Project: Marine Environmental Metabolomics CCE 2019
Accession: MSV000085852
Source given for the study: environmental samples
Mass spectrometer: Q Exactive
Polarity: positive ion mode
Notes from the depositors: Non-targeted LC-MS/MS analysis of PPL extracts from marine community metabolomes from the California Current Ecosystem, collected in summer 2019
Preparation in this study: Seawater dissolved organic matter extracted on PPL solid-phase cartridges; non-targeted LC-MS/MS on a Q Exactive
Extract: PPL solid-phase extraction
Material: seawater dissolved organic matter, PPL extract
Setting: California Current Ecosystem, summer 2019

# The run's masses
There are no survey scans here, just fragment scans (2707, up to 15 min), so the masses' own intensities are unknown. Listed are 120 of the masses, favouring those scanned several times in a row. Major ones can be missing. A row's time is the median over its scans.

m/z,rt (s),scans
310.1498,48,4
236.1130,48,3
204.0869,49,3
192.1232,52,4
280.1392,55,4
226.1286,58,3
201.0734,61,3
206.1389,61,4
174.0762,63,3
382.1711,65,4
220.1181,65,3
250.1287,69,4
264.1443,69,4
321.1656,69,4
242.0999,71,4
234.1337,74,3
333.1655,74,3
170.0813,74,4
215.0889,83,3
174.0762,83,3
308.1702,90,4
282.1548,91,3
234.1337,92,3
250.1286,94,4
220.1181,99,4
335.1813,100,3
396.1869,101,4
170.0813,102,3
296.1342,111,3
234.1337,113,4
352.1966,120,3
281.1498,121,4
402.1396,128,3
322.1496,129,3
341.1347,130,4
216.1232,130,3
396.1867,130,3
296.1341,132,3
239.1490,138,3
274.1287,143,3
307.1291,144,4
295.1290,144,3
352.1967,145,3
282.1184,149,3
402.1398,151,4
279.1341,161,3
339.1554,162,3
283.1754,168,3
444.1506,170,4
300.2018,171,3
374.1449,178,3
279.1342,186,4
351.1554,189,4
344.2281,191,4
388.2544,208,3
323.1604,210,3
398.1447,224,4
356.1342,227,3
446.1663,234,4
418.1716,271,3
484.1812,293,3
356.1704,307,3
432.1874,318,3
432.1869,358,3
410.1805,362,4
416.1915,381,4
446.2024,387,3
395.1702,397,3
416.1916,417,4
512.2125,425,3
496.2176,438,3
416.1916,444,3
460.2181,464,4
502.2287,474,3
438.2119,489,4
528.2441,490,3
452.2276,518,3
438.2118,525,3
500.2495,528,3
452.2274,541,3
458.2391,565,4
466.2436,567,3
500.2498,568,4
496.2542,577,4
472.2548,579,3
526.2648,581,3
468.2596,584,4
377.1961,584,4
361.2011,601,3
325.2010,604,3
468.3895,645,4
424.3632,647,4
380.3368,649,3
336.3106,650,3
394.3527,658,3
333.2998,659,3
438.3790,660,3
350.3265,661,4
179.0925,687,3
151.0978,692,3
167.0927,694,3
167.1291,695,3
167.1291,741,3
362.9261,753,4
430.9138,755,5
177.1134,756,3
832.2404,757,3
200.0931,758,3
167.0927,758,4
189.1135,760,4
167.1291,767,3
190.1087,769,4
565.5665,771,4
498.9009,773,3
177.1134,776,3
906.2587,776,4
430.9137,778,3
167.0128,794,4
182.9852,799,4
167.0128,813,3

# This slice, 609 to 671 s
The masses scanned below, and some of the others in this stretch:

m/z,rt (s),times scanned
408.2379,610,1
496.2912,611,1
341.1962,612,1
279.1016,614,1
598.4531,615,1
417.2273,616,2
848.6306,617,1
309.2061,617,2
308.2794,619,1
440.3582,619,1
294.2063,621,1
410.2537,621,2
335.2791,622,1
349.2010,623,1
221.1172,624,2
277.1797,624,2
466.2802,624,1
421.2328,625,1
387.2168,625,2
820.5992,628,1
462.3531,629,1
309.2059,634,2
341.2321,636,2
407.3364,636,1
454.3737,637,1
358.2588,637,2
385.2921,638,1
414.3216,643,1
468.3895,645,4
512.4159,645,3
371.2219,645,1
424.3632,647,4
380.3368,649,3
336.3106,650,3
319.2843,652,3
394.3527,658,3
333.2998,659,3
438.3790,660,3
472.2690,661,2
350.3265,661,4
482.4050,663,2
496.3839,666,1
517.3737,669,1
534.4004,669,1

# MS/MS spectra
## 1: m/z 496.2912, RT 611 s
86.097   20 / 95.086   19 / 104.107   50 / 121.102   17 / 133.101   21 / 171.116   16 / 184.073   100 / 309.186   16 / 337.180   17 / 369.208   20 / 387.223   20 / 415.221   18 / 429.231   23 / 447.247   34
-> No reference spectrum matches. Formula: undetermined. Small ions: 133.101 C10H13+, 121.102 C9H13+, 104.107 C5H14NO+, 95.086 C7H11+, 86.097 C5H12N+. Often a marker: 104.107 (choline); isomers are possible.

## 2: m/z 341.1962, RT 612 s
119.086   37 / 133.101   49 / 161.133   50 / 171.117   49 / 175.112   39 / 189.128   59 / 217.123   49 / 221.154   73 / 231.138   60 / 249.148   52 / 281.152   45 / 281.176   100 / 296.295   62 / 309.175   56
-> Ion formula probably C18H29O6+.
Peak assignments: m/z 281.176 C16H25O4+ (loss of C2H4O2); m/z 221.154 C14H21O2+; m/z 189.128 C13H17O+; m/z 175.112 C12H15O+; m/z 171.117 C13H15+; m/z 161.133 C12H17+; m/z 133.101 C10H13+; m/z 119.086 C9H11+

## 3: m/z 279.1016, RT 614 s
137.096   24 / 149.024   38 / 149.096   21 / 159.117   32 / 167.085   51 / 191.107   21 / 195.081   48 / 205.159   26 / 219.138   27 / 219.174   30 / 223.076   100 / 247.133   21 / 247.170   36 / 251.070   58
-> Likely formula C18H14O3 ([M+H]+, ion C18H15O3+).

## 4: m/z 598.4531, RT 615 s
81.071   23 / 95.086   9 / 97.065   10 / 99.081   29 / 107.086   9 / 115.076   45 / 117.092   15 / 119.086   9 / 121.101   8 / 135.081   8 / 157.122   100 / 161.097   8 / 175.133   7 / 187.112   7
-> Likely formula C30H60O10 ([M+NH4]+, ion C30H64NO10+).
Candidates for C30H60O10 [M+NH4]+, with the chance of each: 0.09 C=CCOCC(C)OCC(C)OCC(C)OCC(C)OCC(C)OCC(C)OCC(C)OCC(C)OCC(C)O (in silico); 0.05 1,5,9,13,17,21,25,29,33,37-decaoxacyclotetracontane, C1COCCCOCCCOCCCOCCCOCCCOCCCOCCCOCCCOCCCOC1; 0.03 C=CCOC(C)COC(C)COC(C)COC(C)COC(C)COC(C)COC(C)COC(C)COC(C)CO (in silico); 0.83 not listed
Peak assignments: m/z 187.112 C13H15O+; m/z 175.133 C9H19O3+; m/z 161.097 C11H13O+; m/z 157.122 C9H17O2+; m/z 135.081 C9H11O+; m/z 121.101 C9H13+; m/z 119.086 C9H11+; m/z 117.092 C6H13O2+; m/z 115.076 C6H11O2+; m/z 107.086 C8H11+; m/z 99.081 C6H11O+; m/z 97.065 C6H9O+; m/z 95.086 C7H11+; m/z 81.071 C6H9+

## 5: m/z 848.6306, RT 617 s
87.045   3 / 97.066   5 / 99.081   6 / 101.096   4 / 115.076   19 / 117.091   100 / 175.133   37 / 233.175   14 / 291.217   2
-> Likely CC(O)COC(C)COC(C)COC(C)COC(C)COC(C)COC(C)COC(C)COC(C)COC(C)COC(C)COC(C)COC(C)COC(C)CO (C42H86O15, [M+NH4]+).
Candidates for C42H86O15 [M+NH4]+, with the chance of each: 0.78 CC(O)COC(C)COC(C)COC(C)COC(C)COC(C)COC(C)COC(C)COC(C)COC(C)COC(C)COC(C)COC(C)COC(C)CO; 0.22 not listed
Peak assignments: m/z 233.175 C12H25O4+; m/z 175.133 C9H19O3+; m/z 117.091 C6H13O2+; m/z 115.076 C6H11O2+; m/z 101.096 C6H13O+; m/z 99.081 C6H11O+; m/z 97.066 C6H9O+

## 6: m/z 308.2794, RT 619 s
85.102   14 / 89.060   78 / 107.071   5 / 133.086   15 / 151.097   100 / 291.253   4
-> [M+NH4]+ of C16H34O4; a weak lead is 2-[2-(2-decoxyethoxy)ethoxy]ethanol, CCCCCCCCCCOCCOCCOCCO or something close to it. Likely class: Organooxygen compounds.
Peak assignments: m/z 151.097 C6H15O4+; m/z 107.071 C4H11O3+; m/z 85.102 C6H13+

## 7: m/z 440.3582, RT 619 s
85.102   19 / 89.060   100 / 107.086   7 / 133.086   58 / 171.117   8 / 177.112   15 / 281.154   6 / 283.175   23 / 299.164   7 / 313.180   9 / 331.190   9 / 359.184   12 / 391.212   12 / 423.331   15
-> [M+NH4]+ of C22H46O7; a weak lead is CCCCCCCCCCOCCOCCOCCOCCOCCOCCO or something close to it.
Candidates for C22H46O7 [M+NH4]+, with the chance of each: 0.44 CCCCCCCCCCOCCOCCOCCOCCOCCOCCO; 0.05 CC(C)CCCCCCCOCCOCCOCCOCCOCCOCCO; 0.51 not listed
Peak assignments: m/z 283.175 C12H27O7+; m/z 177.112 C8H17O4+; m/z 171.117 C13H15+; m/z 133.086 C6H13O3+; m/z 107.086 C8H11+; m/z 89.060 C4H9O2+; m/z 85.102 C6H13+

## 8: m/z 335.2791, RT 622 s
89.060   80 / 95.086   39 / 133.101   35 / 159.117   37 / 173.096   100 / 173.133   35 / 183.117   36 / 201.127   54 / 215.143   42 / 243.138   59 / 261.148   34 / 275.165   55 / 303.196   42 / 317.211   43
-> Composition C18H39O5+; not identified further. A better scan would help confirm this.

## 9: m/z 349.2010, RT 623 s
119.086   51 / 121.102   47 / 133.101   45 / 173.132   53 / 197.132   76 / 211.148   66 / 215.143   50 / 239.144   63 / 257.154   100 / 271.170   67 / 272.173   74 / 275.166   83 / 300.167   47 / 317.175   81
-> Likely formula C20H28O5 ([M+H]+, ion C20H29O5+).
Candidates, with the chance of each: 0.06 COC(=O)CC1(CC=C(C)CCC=C(C)C(=O)OC)CC(=O)CCC1O as [M+H-H2O]+; 0.05 COC(=O)CC1CCC2C3CC(=O)CC3(C)CCC2C12COC(=O)C2 as [M+H]+; 0.89 not listed
Peak assignments: m/z 317.175 C19H25O4+ (loss of CH4O); m/z 275.166 C17H23O3+ (loss of C3H6O2); m/z 271.170 C18H23O2+ (loss of C2H6O3); m/z 257.154 C17H21O2+ (loss of C3H8O3); m/z 239.144 C17H19O+; m/z 215.143 C15H19O+; m/z 211.148 C16H19+; m/z 197.132 C15H17+; m/z 173.132 C13H17+; m/z 133.101 C10H13+; m/z 121.102 C9H13+; m/z 119.086 C9H11+

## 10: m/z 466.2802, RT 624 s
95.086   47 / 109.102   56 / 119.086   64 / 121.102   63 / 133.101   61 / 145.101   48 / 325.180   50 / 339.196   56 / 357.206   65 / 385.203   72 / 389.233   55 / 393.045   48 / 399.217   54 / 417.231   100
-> Ion formula probably C25H40NO7+.
Peak assignments: m/z 399.217 C24H31O5+; m/z 389.233 C23H33O5+ (loss of C2H7NO2); m/z 385.203 C23H29O5+; m/z 357.206 C22H29O4+; m/z 339.196 C22H27O3+; m/z 145.101 C11H13+; m/z 133.101 C10H13+; m/z 121.102 C9H13+; m/z 119.086 C9H11+; m/z 109.102 C8H13+; m/z 95.086 C7H11+

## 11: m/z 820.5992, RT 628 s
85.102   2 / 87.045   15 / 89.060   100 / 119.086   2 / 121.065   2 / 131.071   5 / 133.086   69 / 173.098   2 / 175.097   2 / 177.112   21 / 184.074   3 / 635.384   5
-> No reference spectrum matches. Formula: undetermined. Small ions: 133.086 C6H13O3+, 89.060 C4H9O2+, 87.045 C4H7O2+. Often a marker: 133.086 (polyethylene glycol unit), 89.060 (polyethylene glycol unit); isomers are possible.

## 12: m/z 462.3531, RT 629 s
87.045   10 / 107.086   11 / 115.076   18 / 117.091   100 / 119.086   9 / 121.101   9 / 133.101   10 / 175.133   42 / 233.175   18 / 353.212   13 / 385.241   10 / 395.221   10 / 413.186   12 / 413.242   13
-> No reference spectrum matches. Formula: undetermined. Small ions: 133.101 C10H13+, 121.101 C9H13+, 119.086 C9H11+, 117.091 C6H13O2+, 115.076 C6H11O2+, 107.086 C8H11+, 87.045 C4H7O2+.

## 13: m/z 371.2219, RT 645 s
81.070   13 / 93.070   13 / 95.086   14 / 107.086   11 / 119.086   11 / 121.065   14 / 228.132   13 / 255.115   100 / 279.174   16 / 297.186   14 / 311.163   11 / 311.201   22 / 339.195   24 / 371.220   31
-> Composition C23H31O4+; not identified further.

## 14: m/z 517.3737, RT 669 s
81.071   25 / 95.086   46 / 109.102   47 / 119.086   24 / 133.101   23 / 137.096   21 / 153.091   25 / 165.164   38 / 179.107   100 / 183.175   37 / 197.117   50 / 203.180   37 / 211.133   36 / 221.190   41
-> Ion formula probably C28H53O8+.
Peak assignments: m/z 221.190 C15H25O+; m/z 211.133 C12H19O3+; m/z 203.180 C15H23+; m/z 197.117 C11H17O3+; m/z 183.175 C12H23O+; m/z 179.107 C11H15O2+; m/z 165.164 C12H21+; m/z 153.091 C9H13O2+; m/z 137.096 C9H13O+; m/z 133.101 C10H13+; m/z 119.086 C9H11+; m/z 109.102 C8H13+; m/z 95.086 C7H11+; m/z 81.071 C6H9+

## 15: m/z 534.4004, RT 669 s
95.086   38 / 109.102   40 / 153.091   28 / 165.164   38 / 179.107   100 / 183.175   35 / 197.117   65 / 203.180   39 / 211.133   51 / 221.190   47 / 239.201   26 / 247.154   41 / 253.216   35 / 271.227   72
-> Ion formula probably C28H56NO8+.
Peak assignments: m/z 271.227 C16H31O3+; m/z 253.216 C16H29O2+; m/z 247.154 C12H23O5+; m/z 239.201 C15H27O2+; m/z 221.190 C15H25O+; m/z 211.133 C12H19O3+; m/z 203.180 C15H23+; m/z 197.117 C11H17O3+; m/z 183.175 C12H23O+; m/z 179.107 C11H15O2+; m/z 165.164 C12H21+; m/z 153.091 C9H13O2+; m/z 109.102 C8H13+; m/z 95.086 C7H11+

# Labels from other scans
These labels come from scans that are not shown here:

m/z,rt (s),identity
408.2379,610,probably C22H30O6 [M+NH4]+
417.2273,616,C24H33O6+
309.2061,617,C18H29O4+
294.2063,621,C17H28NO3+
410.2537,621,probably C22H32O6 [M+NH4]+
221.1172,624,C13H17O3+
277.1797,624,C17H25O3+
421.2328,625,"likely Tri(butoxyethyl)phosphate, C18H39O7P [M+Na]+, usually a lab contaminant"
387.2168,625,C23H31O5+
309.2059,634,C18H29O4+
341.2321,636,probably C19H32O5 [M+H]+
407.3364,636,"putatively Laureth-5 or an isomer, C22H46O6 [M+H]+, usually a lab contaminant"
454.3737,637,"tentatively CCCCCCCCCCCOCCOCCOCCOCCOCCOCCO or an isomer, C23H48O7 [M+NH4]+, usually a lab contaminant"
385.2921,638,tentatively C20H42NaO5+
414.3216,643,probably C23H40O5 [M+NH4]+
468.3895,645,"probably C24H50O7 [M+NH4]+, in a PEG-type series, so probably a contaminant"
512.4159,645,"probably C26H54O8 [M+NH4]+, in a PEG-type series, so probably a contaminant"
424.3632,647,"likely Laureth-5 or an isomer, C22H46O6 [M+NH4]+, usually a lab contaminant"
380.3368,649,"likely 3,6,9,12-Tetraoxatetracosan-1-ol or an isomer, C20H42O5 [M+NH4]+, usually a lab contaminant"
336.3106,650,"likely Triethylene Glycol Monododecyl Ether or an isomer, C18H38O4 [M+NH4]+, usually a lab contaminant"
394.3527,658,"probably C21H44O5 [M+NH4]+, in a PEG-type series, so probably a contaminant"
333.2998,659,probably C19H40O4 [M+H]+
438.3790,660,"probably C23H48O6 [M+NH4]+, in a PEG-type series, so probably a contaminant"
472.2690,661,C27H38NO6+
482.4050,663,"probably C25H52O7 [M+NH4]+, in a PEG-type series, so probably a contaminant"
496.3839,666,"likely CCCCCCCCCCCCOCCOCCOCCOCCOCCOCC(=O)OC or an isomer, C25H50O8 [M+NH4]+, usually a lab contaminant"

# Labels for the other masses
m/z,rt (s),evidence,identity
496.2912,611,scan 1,no label
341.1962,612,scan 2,tentatively C18H29O6+
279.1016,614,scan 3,probably C18H14O3 [M+H]+
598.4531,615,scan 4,probably C30H60O10 [M+NH4]+
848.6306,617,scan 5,"likely CC(O)COC(C)COC(C)COC(C)COC(C)COC(C)COC(C)COC(C)COC(C)COC(C)COC(C)COC(C)COC(C)COC(C)CO, C42H86O15 [M+NH4]+, usually a lab contaminant"
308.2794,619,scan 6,"tentatively 2-[2-(2-decoxyethoxy)ethoxy]ethanol or an isomer, C16H34O4 [M+NH4]+, usually a lab contaminant"
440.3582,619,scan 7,"tentatively CCCCCCCCCCOCCOCCOCCOCCOCCOCCO or an isomer, C22H46O7 [M+NH4]+, usually a lab contaminant"
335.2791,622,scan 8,probably C18H39O5+
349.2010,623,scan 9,probably C20H28O5 [M+H]+
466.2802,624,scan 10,tentatively C25H40NO7+
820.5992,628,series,"likely an ethoxylated polymer, one of a series 44.026 Da apart in neutral mass"
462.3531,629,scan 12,no label
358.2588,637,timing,probably [M+NH4]+ of the molecule that gives 341.2321 (C19H32O5)
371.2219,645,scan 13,probably C23H31O4+
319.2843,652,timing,"probably [M+H]+ of the molecule that gives 336.3106 (likely Triethylene Glycol Monododecyl Ether or an isomer), usually a lab contaminant"
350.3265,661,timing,probably [M+NH4]+ of the molecule that gives 333.2998 (C19H40O4)
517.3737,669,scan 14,tentatively C28H53O8+
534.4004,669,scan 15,tentatively C28H56NO8+

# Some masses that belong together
- At 636 s, 2 masses probably come from one molecule, C19H32O5: 341.2321 [M+H]+ and 358.2588 [M+NH4]+.
- At 650 s, 2 masses probably come from one molecule, likely Triethylene Glycol Monododecyl Ether or an isomer (C18H38O4), usually a lab contaminant: 336.3106 [M+NH4]+ and 319.2843 [M+H]+.
- At 659 s, 2 masses probably come from one molecule, C19H40O4: 333.2998 [M+H]+ and 350.3265 [M+NH4]+.